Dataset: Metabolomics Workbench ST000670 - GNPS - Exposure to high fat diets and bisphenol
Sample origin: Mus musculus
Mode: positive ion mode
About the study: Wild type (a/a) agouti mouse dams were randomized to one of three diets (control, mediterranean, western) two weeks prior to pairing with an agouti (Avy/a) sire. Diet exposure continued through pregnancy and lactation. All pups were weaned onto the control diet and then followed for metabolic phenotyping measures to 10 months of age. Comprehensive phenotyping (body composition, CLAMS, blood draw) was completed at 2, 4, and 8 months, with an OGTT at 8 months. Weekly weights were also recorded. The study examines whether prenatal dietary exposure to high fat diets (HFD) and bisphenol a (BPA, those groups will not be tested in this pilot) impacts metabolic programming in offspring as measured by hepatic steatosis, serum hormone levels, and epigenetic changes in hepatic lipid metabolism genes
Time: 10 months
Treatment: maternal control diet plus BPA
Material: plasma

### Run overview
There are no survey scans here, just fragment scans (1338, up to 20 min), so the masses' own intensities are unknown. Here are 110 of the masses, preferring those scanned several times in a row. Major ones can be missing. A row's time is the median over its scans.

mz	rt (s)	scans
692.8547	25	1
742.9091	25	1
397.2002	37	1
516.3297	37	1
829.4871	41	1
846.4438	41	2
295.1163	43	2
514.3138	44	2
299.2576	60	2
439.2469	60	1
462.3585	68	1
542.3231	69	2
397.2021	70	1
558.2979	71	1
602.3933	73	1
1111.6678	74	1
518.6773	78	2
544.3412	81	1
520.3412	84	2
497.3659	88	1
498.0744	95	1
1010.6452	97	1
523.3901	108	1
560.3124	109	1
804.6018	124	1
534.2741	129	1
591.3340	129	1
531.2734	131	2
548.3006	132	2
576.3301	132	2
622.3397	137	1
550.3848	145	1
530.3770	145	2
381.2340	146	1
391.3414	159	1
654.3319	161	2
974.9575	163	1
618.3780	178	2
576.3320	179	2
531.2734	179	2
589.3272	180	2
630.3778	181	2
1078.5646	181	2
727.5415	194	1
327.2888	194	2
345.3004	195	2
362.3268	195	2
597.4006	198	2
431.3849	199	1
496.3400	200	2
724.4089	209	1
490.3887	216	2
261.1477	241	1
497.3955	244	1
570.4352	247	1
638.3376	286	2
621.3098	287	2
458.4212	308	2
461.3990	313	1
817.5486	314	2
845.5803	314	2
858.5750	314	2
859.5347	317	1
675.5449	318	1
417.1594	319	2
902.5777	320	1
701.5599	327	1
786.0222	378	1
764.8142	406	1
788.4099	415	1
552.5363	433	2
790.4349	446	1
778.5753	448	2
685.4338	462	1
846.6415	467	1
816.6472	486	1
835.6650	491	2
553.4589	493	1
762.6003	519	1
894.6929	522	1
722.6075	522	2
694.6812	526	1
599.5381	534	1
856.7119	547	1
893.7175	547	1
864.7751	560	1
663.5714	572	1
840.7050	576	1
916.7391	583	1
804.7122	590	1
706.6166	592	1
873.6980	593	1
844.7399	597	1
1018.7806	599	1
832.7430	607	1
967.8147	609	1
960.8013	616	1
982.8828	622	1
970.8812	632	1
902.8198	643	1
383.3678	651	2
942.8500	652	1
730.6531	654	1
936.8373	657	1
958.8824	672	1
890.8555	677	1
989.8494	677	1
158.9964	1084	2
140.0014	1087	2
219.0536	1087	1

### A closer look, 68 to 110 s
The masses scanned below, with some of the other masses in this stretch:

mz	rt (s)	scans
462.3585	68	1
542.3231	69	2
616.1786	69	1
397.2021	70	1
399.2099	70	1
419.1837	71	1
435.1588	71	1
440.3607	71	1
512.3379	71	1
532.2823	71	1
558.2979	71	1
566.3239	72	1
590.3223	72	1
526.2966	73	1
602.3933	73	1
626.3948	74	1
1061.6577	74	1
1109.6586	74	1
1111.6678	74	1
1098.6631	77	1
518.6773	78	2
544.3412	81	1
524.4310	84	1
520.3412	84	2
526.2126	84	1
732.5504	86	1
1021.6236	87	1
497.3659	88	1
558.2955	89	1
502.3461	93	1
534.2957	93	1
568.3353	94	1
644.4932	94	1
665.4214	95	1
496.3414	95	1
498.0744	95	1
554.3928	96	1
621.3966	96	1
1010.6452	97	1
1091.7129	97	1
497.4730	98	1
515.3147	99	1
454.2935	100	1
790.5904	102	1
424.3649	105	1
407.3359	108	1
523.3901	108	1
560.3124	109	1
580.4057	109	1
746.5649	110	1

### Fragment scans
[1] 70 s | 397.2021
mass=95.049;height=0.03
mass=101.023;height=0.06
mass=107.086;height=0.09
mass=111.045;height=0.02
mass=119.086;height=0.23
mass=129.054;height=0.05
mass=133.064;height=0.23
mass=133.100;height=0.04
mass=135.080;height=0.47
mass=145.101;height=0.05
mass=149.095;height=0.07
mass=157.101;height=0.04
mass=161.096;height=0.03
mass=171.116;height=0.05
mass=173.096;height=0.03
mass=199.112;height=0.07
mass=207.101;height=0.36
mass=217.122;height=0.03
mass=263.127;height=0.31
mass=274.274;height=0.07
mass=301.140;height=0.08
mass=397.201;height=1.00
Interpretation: Ion formula probably C24H29O5+.
Structure candidates for C24H30O6 [M+H-H2O]+, most likely first: Dimethyldibenzylidene sorbitol, Cc1ccc(C2OC3COC(c4ccc(C)c(C)c4)OC3C(C(O)CO)O2)cc1C: 10%; Cc1cc(C)cc(C2OC3COC(c4cc(C)cc(C)c4)OC3C(C(O)CO)O2)c1: 3%; other: 87%

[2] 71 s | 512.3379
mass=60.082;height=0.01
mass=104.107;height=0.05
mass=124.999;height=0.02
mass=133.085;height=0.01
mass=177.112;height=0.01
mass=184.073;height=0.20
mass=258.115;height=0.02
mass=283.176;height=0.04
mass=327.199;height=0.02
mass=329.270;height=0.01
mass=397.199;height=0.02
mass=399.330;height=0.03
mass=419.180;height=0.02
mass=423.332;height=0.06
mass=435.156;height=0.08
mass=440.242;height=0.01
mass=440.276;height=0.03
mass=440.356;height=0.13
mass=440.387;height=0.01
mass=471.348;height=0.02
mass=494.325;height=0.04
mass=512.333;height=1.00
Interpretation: Ion formula probably C24H51NO8P+. A better scan would help confirm this.

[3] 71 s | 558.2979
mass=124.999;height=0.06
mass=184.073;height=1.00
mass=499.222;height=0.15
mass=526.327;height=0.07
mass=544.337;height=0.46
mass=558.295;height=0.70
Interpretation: A weak lead: LPC 18:2, C26H50NO7P, [M+K]+.

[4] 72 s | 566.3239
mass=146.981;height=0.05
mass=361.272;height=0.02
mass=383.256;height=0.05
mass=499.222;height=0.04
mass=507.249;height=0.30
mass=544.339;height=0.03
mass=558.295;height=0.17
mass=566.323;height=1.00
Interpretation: Ion C28H50NNaO7P+, likely [M+Na]+ of C28H50NO7P; structure open. Class: Glycerophospholipids.

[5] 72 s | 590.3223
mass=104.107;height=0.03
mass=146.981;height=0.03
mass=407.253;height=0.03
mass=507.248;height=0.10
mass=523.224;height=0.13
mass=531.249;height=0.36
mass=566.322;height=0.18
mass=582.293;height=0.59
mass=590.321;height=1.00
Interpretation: Ion formula probably C30H50NNaO7P+.

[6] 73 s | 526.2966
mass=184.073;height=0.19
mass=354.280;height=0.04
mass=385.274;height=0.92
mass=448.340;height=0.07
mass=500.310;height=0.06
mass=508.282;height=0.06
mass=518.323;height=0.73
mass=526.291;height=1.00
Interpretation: Ion formula probably C27H45NO7P+. Class: Glycerophospholipids.

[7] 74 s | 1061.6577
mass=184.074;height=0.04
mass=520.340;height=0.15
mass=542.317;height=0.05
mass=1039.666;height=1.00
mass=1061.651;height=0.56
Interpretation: Ion formula probably C52H100N2NaO14P2+. Another ion of the same compound would help confirm this. Some main peaks are unassigned, so the spectrum may be mixed.

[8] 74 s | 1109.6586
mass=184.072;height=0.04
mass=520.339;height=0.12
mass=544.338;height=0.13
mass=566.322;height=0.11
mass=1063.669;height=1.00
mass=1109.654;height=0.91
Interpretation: Ion formula probably C56H100N2NaO14P2+. Another ion of the same compound would help confirm this.

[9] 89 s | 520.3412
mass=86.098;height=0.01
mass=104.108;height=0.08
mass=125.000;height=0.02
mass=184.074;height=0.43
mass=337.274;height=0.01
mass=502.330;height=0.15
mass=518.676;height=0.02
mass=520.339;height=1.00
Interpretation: Fragments are those of a lysophosphatidylcholine. Mass fits LPC 18:2, C26H50NO7P, as [M+H]+.

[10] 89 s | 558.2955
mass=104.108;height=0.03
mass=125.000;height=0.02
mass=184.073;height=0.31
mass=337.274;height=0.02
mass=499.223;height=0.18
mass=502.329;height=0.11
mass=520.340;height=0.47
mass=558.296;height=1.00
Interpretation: The ion is C26H50KNO7P+. Class: Glycerophospholipids. Another ion of the same compound would help confirm this.

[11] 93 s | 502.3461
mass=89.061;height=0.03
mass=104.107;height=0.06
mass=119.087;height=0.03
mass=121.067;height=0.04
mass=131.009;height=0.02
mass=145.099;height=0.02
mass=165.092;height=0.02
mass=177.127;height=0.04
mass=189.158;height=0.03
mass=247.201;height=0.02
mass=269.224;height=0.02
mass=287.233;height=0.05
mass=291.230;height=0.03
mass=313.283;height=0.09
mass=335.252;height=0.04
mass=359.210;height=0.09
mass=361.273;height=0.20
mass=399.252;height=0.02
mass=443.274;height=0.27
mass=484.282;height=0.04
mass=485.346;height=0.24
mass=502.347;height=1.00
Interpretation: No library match. No confident formula. Precursor loses C3H9N to 443.274. Low-mass fragments fit 119.087 C9H11+, 104.107 C5H14NO+.

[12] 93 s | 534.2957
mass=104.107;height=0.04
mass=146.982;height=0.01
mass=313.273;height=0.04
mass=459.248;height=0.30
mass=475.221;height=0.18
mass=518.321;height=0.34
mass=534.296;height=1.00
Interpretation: Ion formula probably C24H50KNO7P+. A better scan would help confirm this.

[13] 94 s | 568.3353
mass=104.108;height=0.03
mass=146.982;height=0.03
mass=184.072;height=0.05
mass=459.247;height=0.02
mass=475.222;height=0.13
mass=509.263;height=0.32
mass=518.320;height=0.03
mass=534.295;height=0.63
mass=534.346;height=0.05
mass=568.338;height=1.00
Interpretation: A weak lead: LPC 20:3, C28H52NO7P, [M+Na]+.

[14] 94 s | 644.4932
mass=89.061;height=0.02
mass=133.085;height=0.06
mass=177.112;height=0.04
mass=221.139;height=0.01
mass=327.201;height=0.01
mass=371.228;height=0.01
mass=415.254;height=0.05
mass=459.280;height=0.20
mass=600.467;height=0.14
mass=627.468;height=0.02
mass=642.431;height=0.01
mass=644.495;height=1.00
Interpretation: Ion C32H70NO11+, likely [M+NH4]+ of C32H66O11; structure open.
Structure candidates for C32H66O11 [M+NH4]+, most likely first: CCCCCCCCCCCCOCCOCCOCCOCCOCCOCCOCCOCCOCCOCCO: 49%; other: 51%

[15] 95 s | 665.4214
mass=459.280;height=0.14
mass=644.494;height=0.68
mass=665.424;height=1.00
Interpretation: Elutes with scan 14, and the two masses fit one molecule, C32H66O11, as [M+NH4]+ there and [M+K]+ here. That would make the ion C32H66KO11+.

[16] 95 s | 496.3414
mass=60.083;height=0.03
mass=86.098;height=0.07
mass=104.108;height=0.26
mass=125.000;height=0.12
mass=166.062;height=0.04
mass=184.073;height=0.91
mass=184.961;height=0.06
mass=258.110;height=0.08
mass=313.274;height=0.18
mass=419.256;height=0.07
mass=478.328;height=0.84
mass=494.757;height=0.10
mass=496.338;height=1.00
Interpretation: Lipid: LPC 16:0 (C24H50NO7P, [M+H]+).

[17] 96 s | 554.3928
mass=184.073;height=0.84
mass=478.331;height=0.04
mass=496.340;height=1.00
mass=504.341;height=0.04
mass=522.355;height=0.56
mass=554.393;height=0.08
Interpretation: Ion formula probably C26H57N3O7P+. A better scan would help confirm this.

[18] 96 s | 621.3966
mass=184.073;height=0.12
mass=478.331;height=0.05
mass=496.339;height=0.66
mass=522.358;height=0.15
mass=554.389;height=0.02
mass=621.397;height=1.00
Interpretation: Ion formula probably C30H62KO10+. Another ion of the same compound would help confirm this.

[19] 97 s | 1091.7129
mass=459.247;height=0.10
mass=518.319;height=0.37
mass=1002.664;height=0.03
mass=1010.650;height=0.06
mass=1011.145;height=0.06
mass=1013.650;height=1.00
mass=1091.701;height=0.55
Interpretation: Ion formula probably C56H105N2O14P2+. Another ion of the same compound would help confirm this.

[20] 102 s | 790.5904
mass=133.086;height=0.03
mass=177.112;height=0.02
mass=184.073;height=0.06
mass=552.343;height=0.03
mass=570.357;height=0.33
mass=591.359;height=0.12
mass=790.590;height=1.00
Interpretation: Ion formula probably C39H84NO14+. This spectrum alone may not be enough to confirm it.

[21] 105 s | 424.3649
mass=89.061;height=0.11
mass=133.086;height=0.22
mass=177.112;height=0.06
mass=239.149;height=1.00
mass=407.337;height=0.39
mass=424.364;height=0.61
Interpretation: [M+NH4]+ of C22H46O6; probably Laureth-5, CCCCCCCCCCCCOCCOCCOCCOCCOCCO or a near isomer. Class: Organooxygen compounds.

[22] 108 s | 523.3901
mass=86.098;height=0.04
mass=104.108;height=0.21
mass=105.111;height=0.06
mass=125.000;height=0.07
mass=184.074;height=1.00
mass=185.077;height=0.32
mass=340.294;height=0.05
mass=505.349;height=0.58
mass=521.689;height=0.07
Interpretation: A weak lead: LPC O-18:2, C26H52NO6P, [M+NH4]+.

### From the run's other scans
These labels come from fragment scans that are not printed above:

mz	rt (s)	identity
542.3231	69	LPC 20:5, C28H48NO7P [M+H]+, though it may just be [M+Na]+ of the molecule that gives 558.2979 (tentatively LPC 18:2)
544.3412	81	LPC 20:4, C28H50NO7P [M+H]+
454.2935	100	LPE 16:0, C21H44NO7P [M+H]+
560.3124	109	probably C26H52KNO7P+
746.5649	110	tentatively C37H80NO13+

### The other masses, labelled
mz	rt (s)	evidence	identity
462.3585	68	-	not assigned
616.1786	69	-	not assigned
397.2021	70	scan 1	tentatively C24H29O5+
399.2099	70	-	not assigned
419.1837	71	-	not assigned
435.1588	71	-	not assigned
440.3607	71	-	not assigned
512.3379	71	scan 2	tentatively C24H51NO8P+
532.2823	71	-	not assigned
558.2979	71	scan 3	tentatively LPC 18:2, C26H50NO7P [M+K]+
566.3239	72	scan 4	probably C28H50NO7P [M+Na]+
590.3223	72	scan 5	tentatively C30H50NNaO7P+
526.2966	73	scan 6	tentatively C27H45NO7P+
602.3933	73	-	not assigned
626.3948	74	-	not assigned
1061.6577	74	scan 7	tentatively C52H100N2NaO14P2+ (the spectrum may be mixed)
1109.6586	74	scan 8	tentatively C56H100N2NaO14P2+
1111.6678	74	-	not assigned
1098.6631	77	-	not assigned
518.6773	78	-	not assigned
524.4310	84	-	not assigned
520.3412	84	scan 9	LPC 18:2, C26H50NO7P [M+H]+
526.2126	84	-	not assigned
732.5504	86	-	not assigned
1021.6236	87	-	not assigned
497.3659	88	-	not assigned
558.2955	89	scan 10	probably C26H50KNO7P+
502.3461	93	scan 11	not assigned
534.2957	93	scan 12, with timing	probably [M+K]+ of the molecule that gives 496.3414 (LPC 16:0)
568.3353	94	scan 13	tentatively LPC 20:3, C28H52NO7P [M+Na]+
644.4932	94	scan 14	probably C32H66O11 [M+NH4]+
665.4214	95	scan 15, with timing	probably [M+K]+ of the molecule that gives 644.4932 (C32H66O11)
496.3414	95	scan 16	LPC 16:0, C24H50NO7P [M+H]+
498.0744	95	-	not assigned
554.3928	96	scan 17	tentatively C26H57N3O7P+
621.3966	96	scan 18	tentatively C30H62KO10+
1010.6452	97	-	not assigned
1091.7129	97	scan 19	tentatively C56H105N2O14P2+
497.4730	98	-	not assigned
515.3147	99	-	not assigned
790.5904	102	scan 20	tentatively C39H84NO14+
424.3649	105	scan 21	likely Laureth-5 or an isomer, C22H46O6 [M+NH4]+, usually a lab contaminant
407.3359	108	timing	probably [M+H]+ of the molecule that gives 424.3649 (likely Laureth-5 or an isomer), usually a lab contaminant
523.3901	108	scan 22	tentatively LPC O-18:2, C26H52NO6P [M+NH4]+
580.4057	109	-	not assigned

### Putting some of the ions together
- At 94 s, 2 masses probably come from one molecule, C32H66O11: 644.4932 [M+NH4]+ and 665.4214 [M+K]+.
- At 95 s, 2 masses probably come from one molecule, LPC 16:0 (C24H50NO7P): 496.3414 [M+H]+ and 534.2957 [M+K]+.
- At 105 s, 2 masses probably come from one molecule, likely Laureth-5 or an isomer (C22H46O6), usually a lab contaminant: 424.3649 [M+NH4]+ and 407.3359 [M+H]+.